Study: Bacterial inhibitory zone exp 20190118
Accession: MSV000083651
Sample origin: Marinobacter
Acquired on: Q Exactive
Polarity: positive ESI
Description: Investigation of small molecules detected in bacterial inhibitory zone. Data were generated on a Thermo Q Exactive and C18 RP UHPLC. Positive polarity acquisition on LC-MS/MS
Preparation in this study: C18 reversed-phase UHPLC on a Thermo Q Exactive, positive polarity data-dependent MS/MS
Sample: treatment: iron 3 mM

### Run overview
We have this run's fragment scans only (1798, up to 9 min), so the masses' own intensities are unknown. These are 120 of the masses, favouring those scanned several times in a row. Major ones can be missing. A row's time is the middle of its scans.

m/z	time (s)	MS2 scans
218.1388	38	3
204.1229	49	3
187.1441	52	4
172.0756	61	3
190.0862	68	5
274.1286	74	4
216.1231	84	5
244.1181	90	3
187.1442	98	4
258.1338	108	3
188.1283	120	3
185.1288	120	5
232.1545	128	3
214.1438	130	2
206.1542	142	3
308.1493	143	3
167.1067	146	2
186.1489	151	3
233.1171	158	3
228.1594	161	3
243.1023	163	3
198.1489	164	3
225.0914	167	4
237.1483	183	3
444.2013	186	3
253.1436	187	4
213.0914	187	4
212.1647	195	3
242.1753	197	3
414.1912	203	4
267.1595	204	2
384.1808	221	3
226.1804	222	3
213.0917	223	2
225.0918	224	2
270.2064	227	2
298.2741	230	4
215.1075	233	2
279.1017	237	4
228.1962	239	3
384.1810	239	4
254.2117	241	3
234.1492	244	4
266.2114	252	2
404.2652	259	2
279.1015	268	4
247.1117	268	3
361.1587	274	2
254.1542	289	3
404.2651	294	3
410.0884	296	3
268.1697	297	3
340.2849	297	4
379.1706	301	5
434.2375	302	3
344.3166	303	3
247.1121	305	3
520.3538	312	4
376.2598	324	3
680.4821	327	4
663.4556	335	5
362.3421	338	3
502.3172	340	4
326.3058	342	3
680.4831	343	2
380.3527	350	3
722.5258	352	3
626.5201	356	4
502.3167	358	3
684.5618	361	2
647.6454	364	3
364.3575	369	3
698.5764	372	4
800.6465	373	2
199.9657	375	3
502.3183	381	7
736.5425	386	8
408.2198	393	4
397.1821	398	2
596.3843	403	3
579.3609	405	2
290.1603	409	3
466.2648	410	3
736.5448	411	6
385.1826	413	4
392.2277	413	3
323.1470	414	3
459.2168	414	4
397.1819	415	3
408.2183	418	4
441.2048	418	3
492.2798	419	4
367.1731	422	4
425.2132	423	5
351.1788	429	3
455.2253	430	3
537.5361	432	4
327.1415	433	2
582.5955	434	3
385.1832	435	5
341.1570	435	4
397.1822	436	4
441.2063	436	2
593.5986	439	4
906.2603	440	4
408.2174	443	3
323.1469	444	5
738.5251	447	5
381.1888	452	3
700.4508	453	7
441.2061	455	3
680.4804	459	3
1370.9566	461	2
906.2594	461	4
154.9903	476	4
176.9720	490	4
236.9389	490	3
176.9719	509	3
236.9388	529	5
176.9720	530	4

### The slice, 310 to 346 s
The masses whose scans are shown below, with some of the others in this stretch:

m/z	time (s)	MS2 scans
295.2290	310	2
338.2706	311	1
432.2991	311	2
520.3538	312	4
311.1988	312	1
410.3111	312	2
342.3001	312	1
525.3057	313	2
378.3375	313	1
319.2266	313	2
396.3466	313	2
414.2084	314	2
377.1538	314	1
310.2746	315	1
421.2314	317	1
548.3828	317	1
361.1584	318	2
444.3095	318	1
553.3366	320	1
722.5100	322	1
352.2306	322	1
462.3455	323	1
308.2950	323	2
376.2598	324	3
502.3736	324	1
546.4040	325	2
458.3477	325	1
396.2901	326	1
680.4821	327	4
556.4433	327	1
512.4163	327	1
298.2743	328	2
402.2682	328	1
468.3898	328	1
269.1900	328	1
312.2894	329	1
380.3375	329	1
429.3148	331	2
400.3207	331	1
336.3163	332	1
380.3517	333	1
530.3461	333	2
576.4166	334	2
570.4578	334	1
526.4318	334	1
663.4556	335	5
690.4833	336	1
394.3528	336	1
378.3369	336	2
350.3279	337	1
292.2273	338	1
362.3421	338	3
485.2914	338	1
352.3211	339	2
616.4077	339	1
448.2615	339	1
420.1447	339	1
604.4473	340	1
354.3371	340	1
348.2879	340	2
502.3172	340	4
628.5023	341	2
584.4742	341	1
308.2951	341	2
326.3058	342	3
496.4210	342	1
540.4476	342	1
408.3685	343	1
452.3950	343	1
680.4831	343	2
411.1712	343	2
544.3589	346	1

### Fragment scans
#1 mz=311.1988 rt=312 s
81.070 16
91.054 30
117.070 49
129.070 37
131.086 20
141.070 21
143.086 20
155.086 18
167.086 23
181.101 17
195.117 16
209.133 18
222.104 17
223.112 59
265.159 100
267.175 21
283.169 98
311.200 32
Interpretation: Formula candidates: C21H27O2+ 0.82. If C21H27O2+: fragments: 283.169 C19H23O2+, 267.175 C19H23O+, 265.159 C19H21O+, 223.112 C16H15O+, 209.133 C16H17+, 195.117 C15H15+, 181.101 C14H13+, 167.086 C13H11+, 155.086 C12H11+, 143.086 C11H11+, 141.070 C11H9+, 131.086 C10H11+, 129.070 C10H9+, 117.070 C9H9+, 91.054 C7H7+, 81.070 C6H9+.

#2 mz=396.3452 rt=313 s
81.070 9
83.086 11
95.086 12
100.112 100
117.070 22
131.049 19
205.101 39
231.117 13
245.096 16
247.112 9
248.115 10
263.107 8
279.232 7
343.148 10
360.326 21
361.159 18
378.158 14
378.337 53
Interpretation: C24H46NO3+; most likely C24H45NO3 as [M+H]+. No structure assigned. Estimated probability 0.86.
Annotated peaks: 378.337 C24H44NO2+ loss of H2O; 360.326 C24H42NO+ loss of 2 H2O; 279.232 C18H31O2+; 131.049 C9H7O+; 117.070 C9H9+; 100.112 C6H14N+; 95.086 C7H11+; 83.086 C6H11+; 81.070 C6H9+

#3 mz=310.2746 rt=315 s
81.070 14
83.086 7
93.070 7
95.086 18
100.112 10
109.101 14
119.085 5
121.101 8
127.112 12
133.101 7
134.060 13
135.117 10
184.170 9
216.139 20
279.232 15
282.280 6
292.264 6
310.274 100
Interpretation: The ion is C19H36NO2+. Estimated probability 0.99.
Annotated peaks: 310.274 C19H36NO2+ (precursor); 292.264 C19H34NO+ loss of H2O; 282.280 C18H36NO+ loss of CO; 279.232 C18H31O2+ loss of CH5N; 184.170 C11H22NO+; 135.117 C10H15+; 133.101 C10H13+; 127.112 C8H15O+; 121.101 C9H13+; 119.085 C9H11+; 109.101 C8H13+; 100.112 C6H14N+; 95.086 C7H11+; 93.070 C7H9+; 83.086 C6H11+; 81.070 C6H9+

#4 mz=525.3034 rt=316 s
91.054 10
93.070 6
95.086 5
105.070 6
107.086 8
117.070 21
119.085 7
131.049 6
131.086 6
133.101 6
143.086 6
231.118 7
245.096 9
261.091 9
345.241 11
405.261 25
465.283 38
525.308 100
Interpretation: Neutral losses: C2H4O2 to 465.283, C6H12O6 to 345.241. Fragments with one fitting formula: 143.086 C11H11+, 133.101 C10H13+, 131.086 C10H11+, 119.085 C9H11+, 117.070 C9H9+, 107.086 C8H11+, 105.070 C8H9+, 95.086 C7H11+, 93.070 C7H9+, 91.054 C7H7+. Formula candidates: C28H45O9+ 0.22; C32H45O4S+ 0.17.

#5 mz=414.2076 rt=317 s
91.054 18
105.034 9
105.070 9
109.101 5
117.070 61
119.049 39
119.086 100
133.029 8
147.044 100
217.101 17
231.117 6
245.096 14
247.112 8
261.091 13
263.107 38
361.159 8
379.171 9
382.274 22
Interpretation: Fragments with one fitting formula: 119.086 C9H11+, 117.070 C9H9+, 109.101 C8H13+, 105.070 C8H9+, 91.054 C7H7+. Formula candidates: C27H28NO3+ 0.40.

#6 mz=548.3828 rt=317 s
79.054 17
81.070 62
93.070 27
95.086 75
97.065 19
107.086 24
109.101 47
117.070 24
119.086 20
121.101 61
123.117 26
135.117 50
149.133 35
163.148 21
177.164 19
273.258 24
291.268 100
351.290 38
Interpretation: Fragments with one fitting formula: 163.148 C12H19+, 149.133 C11H17+, 135.117 C10H15+, 123.117 C9H15+, 121.101 C9H13+, 119.086 C9H11+, 117.070 C9H9+, 109.101 C8H13+, 107.086 C8H11+, 95.086 C7H11+, 93.070 C7H9+, 81.070 C6H9+, 79.054 C6H7+.

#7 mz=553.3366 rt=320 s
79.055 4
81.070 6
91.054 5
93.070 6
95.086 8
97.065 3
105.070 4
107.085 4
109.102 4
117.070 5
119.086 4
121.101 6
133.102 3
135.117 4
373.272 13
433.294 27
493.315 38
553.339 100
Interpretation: Neutral losses: C2H4O2 to 493.315, C6H12O6 to 373.272. Formula candidates: C30H49O9+ 0.86. If C30H49O9+: fragment formulas: 493.315 C28H45O7+, 433.294 C26H41O5+, 373.272 C24H37O3+, 135.117 C10H15+, 133.102 C10H13+, 121.101 C9H13+, 119.086 C9H11+, 117.070 C9H9+, 109.102 C8H13+, 107.085 C8H11+, 105.070 C8H9+, 97.065 C6H9O+, 95.086 C7H11+, 93.070 C7H9+, 91.054 C7H7+, 81.070 C6H9+, 79.055 C6H7+.

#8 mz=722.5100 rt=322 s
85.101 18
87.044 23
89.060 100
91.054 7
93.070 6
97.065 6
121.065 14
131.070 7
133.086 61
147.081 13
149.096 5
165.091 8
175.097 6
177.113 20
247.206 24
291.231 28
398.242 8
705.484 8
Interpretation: Tentatively CCCCCCCCCc1ccc(OCCOCCOCCOCCOCCOCCOCCOCCOCCOCCOCCO)cc1 or a related isomer (C37H68O12, [M+NH4]+). Estimated probability 0.52. Likely class: Phenol ethers.
Annotated peaks: 291.231 C19H31O2+; 247.206 C17H27O+; 177.113 C8H17O4+; 175.097 C8H15O4+; 165.091 C10H13O2+; 149.096 C10H13O+; 147.081 C10H11O+; 133.086 C6H13O3+; 131.070 C6H11O3+; 121.065 C8H9O+; 97.065 C6H9O+; 93.070 C7H9+; 91.054 C7H7+; 89.060 C4H9O2+; 87.044 C4H7O2+; 85.101 C6H13+
Candidates for C37H68O12 [M+NH4]+, with the chance of each: CCCCCCCCCc1ccc(OCCOCCOCCOCCOCCOCCOCCOCCOCCOCCOCCO)cc1, p=34%; CCCCCCC(C)(C)c1ccc(OCCOCCOCCOCCOCCOCCOCCOCCOCCOCCOCCO)cc1, p=9%; CCC(C)CCC(CC)c1ccc(OCCOCCOCCOCCOCCOCCOCCOCCOCCOCCOCCO)cc1, p=4%; none of these, p=53%

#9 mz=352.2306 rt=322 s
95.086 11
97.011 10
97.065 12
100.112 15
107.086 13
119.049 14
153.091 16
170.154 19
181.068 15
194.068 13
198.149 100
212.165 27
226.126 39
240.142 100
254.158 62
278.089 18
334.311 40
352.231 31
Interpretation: Formula candidates: C20H34NO2S+ 0.54. Top candidate: [M+H]+ of C20H33NO2S. If C20H34NO2S+: assigned product ions: 254.158 C14H24NOS+, 240.142 C13H22NOS+, 226.126 C12H20NOS+, 212.165 C12H22NO2+, 198.149 C11H20NO2+, 181.068 C10H13OS+, 170.154 C10H20NO+, 153.091 C9H13O2+, 119.049 C8H7O+, 107.086 C8H11+, 100.112 C6H14N+, 97.065 C6H9O+, 97.011 C5H5S+, 95.086 C7H11+.

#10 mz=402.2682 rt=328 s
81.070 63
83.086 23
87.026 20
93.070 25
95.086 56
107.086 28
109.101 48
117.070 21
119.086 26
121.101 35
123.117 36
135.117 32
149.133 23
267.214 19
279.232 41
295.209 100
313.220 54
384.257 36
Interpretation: Tentative composition C21H40NO4S+. Estimated probability 0.57.
Annotated peaks: 384.257 C21H38NO3S+ loss of H2O; 313.220 C18H33O2S+ loss of C3H7NO2; 295.209 C18H31OS+; 279.232 C18H31O2+; 267.214 C17H31S+; 149.133 C11H17+; 135.117 C10H15+; 123.117 C9H15+; 121.101 C9H13+; 119.086 C9H11+; 117.070 C9H9+; 109.101 C8H13+; 107.086 C8H11+; 95.086 C7H11+; 93.070 C7H9+; 87.026 C4H7S+; 83.086 C6H11+; 81.070 C6H9+

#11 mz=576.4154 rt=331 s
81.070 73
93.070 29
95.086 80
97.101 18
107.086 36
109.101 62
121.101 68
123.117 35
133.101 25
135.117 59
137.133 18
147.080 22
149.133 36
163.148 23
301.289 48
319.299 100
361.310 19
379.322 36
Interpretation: Fragments with one fitting formula: 163.148 C12H19+, 149.133 C11H17+, 137.133 C10H17+, 135.117 C10H15+, 133.101 C10H13+, 123.117 C9H15+, 121.101 C9H13+, 109.101 C8H13+, 107.086 C8H11+, 97.101 C7H13+, 95.086 C7H11+, 93.070 C7H9+, 81.070 C6H9+. Formula candidates: C36H54N3O3+ 0.14.

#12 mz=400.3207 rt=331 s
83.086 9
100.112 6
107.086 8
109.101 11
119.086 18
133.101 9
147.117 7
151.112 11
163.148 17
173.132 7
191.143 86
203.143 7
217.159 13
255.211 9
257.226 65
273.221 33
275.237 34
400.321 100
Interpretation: The ion is C26H42NO2+. Estimated probability 0.97. Likely class: Prenol lipids.
Annotated peaks: 400.321 C26H42NO2+ (precursor); 275.237 C19H31O+; 273.221 C19H29O+; 257.226 C19H29+; 255.211 C19H27+; 217.159 C15H21O+; 203.143 C14H19O+; 191.143 C13H19O+; 173.132 C13H17+; 163.148 C12H19+; 151.112 C10H15O+; 147.117 C11H15+; 133.101 C10H13+; 119.086 C9H11+; 109.101 C8H13+; 107.086 C8H11+; 100.112 C6H14N+; 83.086 C6H11+

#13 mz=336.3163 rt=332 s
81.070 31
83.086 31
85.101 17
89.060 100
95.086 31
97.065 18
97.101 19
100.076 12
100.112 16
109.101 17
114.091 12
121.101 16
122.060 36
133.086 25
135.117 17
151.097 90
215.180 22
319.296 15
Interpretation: Fragments with one fitting formula: 135.117 C10H15+, 121.101 C9H13+, 109.101 C8H13+, 100.112 C6H14N+, 97.101 C7H13+, 95.086 C7H11+, 89.060 C4H9O2+, 85.101 C6H13+, 83.086 C6H11+, 81.070 C6H9+.

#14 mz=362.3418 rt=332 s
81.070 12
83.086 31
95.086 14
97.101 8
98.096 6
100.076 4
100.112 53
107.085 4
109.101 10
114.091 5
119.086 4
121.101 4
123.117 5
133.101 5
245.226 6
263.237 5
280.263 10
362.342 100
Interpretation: The ion is C24H44NO+. Estimated probability 1.00.
Annotated peaks: 362.342 C24H44NO+ (precursor); 280.263 C18H34NO+ loss of C6H10; 263.237 C18H31O+ loss of C6H13N; 245.226 C18H29+; 133.101 C10H13+; 123.117 C9H15+; 121.101 C9H13+; 119.086 C9H11+; 114.091 C6H12NO+; 109.101 C8H13+; 107.085 C8H11+; 100.112 C6H14N+; 100.076 C5H10NO+; 98.096 C6H12N+; 97.101 C7H13+; 95.086 C7H11+; 83.086 C6H11+; 81.070 C6H9+

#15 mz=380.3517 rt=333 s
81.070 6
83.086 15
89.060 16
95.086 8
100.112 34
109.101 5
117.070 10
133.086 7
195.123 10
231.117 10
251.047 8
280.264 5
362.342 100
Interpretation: C24H46NO2+; most likely C24H45NO2 as [M+H]+. No structure assigned. Estimated probability 0.87.
Annotated peaks: 362.342 C24H44NO+ loss of H2O; 280.264 C18H34NO+; 117.070 C9H9+; 109.101 C8H13+; 100.112 C6H14N+; 95.086 C7H11+; 83.086 C6H11+; 81.070 C6H9+

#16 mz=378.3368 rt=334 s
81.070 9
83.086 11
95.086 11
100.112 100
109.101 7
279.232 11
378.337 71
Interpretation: C24H44NO2+; most likely C24H43NO2 as [M+H]+. No structure assigned. Estimated probability 0.86.
Annotated peaks: 378.337 C24H44NO2+ (precursor); 279.232 C18H31O2+ loss of C6H13N; 109.101 C8H13+; 100.112 C6H14N+; 95.086 C7H11+; 83.086 C6H11+; 81.070 C6H9+

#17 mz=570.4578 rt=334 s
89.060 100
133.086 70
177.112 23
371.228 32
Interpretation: C29H64NO9+; most likely C29H60O9 as [M+NH4]+. No structure assigned. Estimated probability 0.96. Likely class: Organooxygen compounds.
Annotated peaks: 371.228 C16H35O9+; 177.112 C8H17O4+; 133.086 C6H13O3+; 89.060 C4H9O2+
Candidates for C29H60O9 [M+NH4]+, with the chance of each: CCCCCCCCCCCC(C)OCCOCCOCCOCCOCCOCCOCCOCCO, p=26%; CCCCCCCCCCCCCOCCOCCOCCOCCOCCOCCOCCOCCO, p=14%; CCCCCCCCCCC(CC)OCCOCCOCCOCCOCCOCCOCCOCCO (in silico), p=4%; CCCCCCC(CCCCCC)OCCOCCOCCOCCOCCOCCOCCOCCO (in silico), p=3%; none of these, p=53%

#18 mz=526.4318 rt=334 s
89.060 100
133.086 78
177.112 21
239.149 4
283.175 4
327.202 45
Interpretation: C27H60NO8+; most likely C27H56O8 as [M+NH4]+. No structure assigned. Estimated probability 0.99. Likely class: Organooxygen compounds.
Annotated peaks: 327.202 C14H31O8+; 283.175 C12H27O7+; 239.149 C10H23O6+
Candidates for C27H56O8 [M+NH4]+, with the chance of each: CCCCCCCCCCCCCOCCOCCOCCOCCOCCOCCOCCO, p=19%; CCCCCCCCCCCC(C)OCCOCCOCCOCCOCCOCCOCCO (in silico), p=10%; none of these, p=71%

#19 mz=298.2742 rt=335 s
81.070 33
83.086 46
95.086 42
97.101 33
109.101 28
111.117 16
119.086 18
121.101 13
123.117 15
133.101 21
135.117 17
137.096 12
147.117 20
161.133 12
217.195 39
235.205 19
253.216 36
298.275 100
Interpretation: The ion is C18H36NO2+. Estimated probability 1.00.
Annotated peaks: 298.275 C18H36NO2+ (precursor); 253.216 C16H29O2+ loss of C2H7N; 235.205 C16H27O+; 217.195 C16H25+; 161.133 C12H17+; 147.117 C11H15+; 137.096 C9H13O+; 135.117 C10H15+; 133.101 C10H13+; 123.117 C9H15+; 121.101 C9H13+; 119.086 C9H11+; 111.117 C8H15+; 109.101 C8H13+; 97.101 C7H13+; 95.086 C7H11+; 83.086 C6H11+; 81.070 C6H9+

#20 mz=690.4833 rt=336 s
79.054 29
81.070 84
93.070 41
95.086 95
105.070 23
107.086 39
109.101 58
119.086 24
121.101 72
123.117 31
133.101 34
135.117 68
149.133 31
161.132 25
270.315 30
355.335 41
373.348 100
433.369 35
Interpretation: Fragments with one fitting formula: 161.132 C12H17+, 149.133 C11H17+, 135.117 C10H15+, 133.101 C10H13+, 123.117 C9H15+, 121.101 C9H13+, 119.086 C9H11+, 109.101 C8H13+, 107.086 C8H11+, 105.070 C8H9+, 95.086 C7H11+, 93.070 C7H9+, 81.070 C6H9+, 79.054 C6H7+. Formula candidates: C40H69NO6P+ 0.20.

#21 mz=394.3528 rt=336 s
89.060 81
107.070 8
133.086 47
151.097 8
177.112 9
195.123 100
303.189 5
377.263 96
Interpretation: C21H48NO5+; most likely C21H44O5 as [M+NH4]+. No structure assigned. Estimated probability 0.94. Likely class: Organooxygen compounds.
Annotated peaks: 195.123 C8H19O5+; 151.097 C6H15O4+; 107.070 C4H11O3+
Candidates for C21H44O5 [M+NH4]+, with the chance of each: 2-[2-[2-(2-tridecoxyethoxy)ethoxy]ethoxy]ethanol, CCCCCCCCCCCCCOCCOCCOCCOCCO, p=13%; 2-[2-[2-(2-tridecan-7-yloxyethoxy)ethoxy]ethoxy]ethanol, CCCCCCC(CCCCCC)OCCOCCOCCOCCO, p=6%; CCCCCCCCCCCC(C)OCCOCCOCCOCCO (in silico), p=4%; none of these, p=77%

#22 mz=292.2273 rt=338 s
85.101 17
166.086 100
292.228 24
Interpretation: C18H30NO2+; most likely C18H29NO2 as [M+H]+. No structure assigned. Estimated probability 0.98.
Annotated peaks: 292.228 C18H30NO2+ (precursor); 166.086 C9H12NO2+; 85.101 C6H13+
Candidates for C18H29NO2 [M+H]+, with the chance of each: 2-(nonan-2-ylamino)-3-phenylpropanoic acid, CCCCCCCC(C)NC(Cc1ccccc1)C(=O)O, p=24%; none of these, p=76%

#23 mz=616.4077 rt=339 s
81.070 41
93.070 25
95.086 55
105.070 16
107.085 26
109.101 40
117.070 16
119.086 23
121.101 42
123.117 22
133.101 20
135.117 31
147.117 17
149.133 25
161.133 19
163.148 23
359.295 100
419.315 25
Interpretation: Fragments with one fitting formula: 163.148 C12H19+, 161.133 C12H17+, 149.133 C11H17+, 147.117 C11H15+, 135.117 C10H15+, 133.101 C10H13+, 123.117 C9H15+, 121.101 C9H13+, 119.086 C9H11+, 117.070 C9H9+, 109.101 C8H13+, 107.085 C8H11+, 105.070 C8H9+, 95.086 C7H11+, 93.070 C7H9+, 81.070 C6H9+. Formula candidates: C32H58NO10+ 0.13.

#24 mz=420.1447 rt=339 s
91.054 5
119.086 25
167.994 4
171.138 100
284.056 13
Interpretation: Formula candidates: C24H22NO6+ 0.88. Top candidate: [M+H]+ of C24H21NO6. If C24H22NO6+: fragments: 284.056 C15H10NO5+, 119.086 C9H11+, 91.054 C7H7+.

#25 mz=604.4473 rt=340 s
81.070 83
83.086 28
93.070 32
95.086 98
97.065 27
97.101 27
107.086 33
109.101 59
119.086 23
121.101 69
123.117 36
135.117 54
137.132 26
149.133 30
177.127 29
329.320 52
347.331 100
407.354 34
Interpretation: Fragments with one fitting formula: 149.133 C11H17+, 137.132 C10H17+, 135.117 C10H15+, 123.117 C9H15+, 121.101 C9H13+, 119.086 C9H11+, 109.101 C8H13+, 107.086 C8H11+, 97.101 C7H13+, 97.065 C6H9O+, 95.086 C7H11+, 93.070 C7H9+, 83.086 C6H11+, 81.070 C6H9+. Formula candidates: C38H58N3O3+ 0.12.

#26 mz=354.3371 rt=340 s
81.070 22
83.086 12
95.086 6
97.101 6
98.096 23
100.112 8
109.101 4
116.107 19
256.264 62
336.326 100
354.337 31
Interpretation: C22H44NO2+; most likely C22H43NO2 as [M+H]+. No structure assigned. Estimated probability 0.95.
Annotated peaks: 354.337 C22H44NO2+ (precursor); 336.326 C22H42NO+ loss of H2O; 256.264 C16H34NO+ loss of C6H10O; 116.107 C6H14NO+; 109.101 C8H13+; 100.112 C6H14N+; 98.096 C6H12N+; 97.101 C7H13+; 95.086 C7H11+; 83.086 C6H11+; 81.070 C6H9+

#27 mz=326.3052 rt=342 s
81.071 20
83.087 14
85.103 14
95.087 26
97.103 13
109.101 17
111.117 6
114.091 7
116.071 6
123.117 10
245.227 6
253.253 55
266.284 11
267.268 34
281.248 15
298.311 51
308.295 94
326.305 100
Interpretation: C20H40NO2+; most likely C20H39NO2 as [M+H]+. No structure assigned. Estimated probability 0.86.
Annotated peaks: 326.305 C20H40NO2+ (precursor); 308.295 C20H38NO+ loss of H2O; 298.311 C19H40NO+ loss of CO; 281.248 C18H33O2+ loss of C2H7N; 267.268 C18H35O+ loss of C2H5NO; 266.284 C18H36N+ loss of C2H4O2; 253.253 C17H33O+ loss of C3H7NO; 245.227 C18H29+; 123.117 C9H15+; 116.071 C5H10NO2+; 114.091 C6H12NO+; 111.117 C8H15+; 109.101 C8H13+

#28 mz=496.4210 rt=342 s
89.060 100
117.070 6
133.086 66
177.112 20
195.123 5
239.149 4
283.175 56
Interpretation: C26H58NO7+; most likely C26H54O7 as [M+NH4]+. No structure assigned. Estimated probability 0.91. Likely class: Organooxygen compounds.
Annotated peaks: 283.175 C12H27O7+; 239.149 C10H23O6+; 195.123 C8H19O5+; 117.070 C9H9+

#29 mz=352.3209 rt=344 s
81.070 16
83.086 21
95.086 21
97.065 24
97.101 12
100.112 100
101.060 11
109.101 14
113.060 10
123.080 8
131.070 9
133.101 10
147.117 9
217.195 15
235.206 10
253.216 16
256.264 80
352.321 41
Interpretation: C22H42NO2+; most likely C22H41NO2 as [M+H]+. No structure assigned. Estimated probability 0.85.
Annotated peaks: 352.321 C22H42NO2+ (precursor); 256.264 C16H34NO+ loss of C6H8O; 253.216 C16H29O2+ loss of C6H13N; 235.206 C16H27O+; 147.117 C11H15+; 133.101 C10H13+; 113.060 C6H9O2+; 109.101 C8H13+; 101.060 C5H9O2+; 100.112 C6H14N+; 97.101 C7H13+; 97.065 C6H9O+; 95.086 C7H11+; 83.086 C6H11+; 81.070 C6H9+

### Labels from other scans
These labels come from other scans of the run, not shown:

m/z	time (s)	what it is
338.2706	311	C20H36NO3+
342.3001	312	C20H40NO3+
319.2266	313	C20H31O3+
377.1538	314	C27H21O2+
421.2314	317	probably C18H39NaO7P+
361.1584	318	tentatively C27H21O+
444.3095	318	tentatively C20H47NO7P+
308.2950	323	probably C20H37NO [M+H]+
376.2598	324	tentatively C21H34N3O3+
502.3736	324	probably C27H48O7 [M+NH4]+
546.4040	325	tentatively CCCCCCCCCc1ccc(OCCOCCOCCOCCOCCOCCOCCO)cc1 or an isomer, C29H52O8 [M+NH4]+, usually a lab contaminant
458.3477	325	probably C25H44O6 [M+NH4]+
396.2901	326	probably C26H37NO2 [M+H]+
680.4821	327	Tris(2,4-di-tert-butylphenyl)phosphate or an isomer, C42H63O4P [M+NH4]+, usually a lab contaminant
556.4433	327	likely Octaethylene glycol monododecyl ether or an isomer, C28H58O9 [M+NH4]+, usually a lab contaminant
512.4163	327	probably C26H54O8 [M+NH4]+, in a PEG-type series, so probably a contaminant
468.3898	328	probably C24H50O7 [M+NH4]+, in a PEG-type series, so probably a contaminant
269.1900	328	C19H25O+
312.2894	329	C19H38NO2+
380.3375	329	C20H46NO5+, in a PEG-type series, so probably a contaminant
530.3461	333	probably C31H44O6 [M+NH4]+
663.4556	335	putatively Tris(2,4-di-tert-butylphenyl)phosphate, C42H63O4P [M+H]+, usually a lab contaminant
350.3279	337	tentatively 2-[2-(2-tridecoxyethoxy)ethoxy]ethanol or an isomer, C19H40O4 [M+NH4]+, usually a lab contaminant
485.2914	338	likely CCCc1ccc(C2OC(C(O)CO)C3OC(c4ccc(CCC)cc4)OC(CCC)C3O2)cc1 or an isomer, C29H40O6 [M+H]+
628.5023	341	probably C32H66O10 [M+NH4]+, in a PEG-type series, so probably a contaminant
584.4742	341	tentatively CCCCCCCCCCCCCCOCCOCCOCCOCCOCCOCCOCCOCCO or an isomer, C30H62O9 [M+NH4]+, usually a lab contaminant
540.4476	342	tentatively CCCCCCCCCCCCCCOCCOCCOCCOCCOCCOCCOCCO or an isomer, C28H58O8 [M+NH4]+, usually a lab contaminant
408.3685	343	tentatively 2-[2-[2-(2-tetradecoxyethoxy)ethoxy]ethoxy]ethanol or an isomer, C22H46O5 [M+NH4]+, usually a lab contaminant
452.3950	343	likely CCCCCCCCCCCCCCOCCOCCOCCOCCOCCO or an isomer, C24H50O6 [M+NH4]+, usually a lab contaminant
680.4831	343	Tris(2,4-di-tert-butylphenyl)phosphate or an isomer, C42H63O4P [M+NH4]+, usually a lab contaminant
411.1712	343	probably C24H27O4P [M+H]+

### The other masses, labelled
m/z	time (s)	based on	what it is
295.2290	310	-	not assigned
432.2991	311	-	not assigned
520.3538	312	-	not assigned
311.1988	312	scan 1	not assigned
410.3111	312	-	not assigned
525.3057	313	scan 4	not assigned
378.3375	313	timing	probably [M+H-H2O]+ of the molecule that gives 396.3466 (C24H45NO3)
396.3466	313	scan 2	probably C24H45NO3 [M+H]+
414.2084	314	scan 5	not assigned
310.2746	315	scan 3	C19H36NO2+
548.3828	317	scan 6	not assigned
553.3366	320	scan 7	not assigned
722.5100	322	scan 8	tentatively CCCCCCCCCc1ccc(OCCOCCOCCOCCOCCOCCOCCOCCOCCOCCOCCO)cc1 or an isomer, C37H68O12 [M+NH4]+, usually a lab contaminant
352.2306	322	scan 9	not assigned
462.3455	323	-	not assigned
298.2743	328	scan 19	C18H36NO2+
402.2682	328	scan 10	tentatively C21H40NO4S+
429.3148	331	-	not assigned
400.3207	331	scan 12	C26H42NO2+
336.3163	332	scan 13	not assigned
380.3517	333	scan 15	probably C24H45NO2 [M+H]+
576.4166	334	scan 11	not assigned
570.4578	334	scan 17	probably C29H60O9 [M+NH4]+, in a PEG-type series, so probably a contaminant
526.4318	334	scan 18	probably C27H56O8 [M+NH4]+, in a PEG-type series, so probably a contaminant
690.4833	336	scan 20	not assigned
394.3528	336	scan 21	probably C21H44O5 [M+NH4]+, in a PEG-type series, so probably a contaminant
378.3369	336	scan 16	probably C24H43NO2 [M+H]+
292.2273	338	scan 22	probably C18H29NO2 [M+H]+
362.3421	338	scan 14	C24H44NO+
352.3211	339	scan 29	probably C22H41NO2 [M+H]+
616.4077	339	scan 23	not assigned
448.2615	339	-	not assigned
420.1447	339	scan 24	not assigned
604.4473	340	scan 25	not assigned
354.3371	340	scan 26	probably C22H43NO2 [M+H]+
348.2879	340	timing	probably [M+Na]+ of the molecule that gives 326.3058 (C20H39NO2)
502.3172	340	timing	probably [M+NH4]+ of the molecule that gives 485.2914 (C29H40O6)
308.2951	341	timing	probably [M+H-H2O]+ of the molecule that gives 326.3058 (C20H39NO2)
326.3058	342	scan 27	probably C20H39NO2 [M+H]+
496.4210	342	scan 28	probably C26H54O7 [M+NH4]+, in a PEG-type series, so probably a contaminant
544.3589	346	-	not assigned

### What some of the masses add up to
- At 313 s, 2 masses probably come from one molecule, C24H45NO3: 396.3466 [M+H]+ and 378.3375 [M+H-H2O]+.
- At 338 s, 2 masses probably come from one molecule, likely CCCc1ccc(C2OC(C(O)CO)C3OC(c4ccc(CCC)cc4)OC(CCC)C3O2)cc1 or an isomer (C29H40O6): 485.2914 [M+H]+ and 502.3172 [M+NH4]+.
- At 342 s, 3 masses probably come from one molecule, C20H39NO2: 326.3058 [M+H]+, 348.2879 [M+Na]+ and 308.2951 [M+H-H2O]+.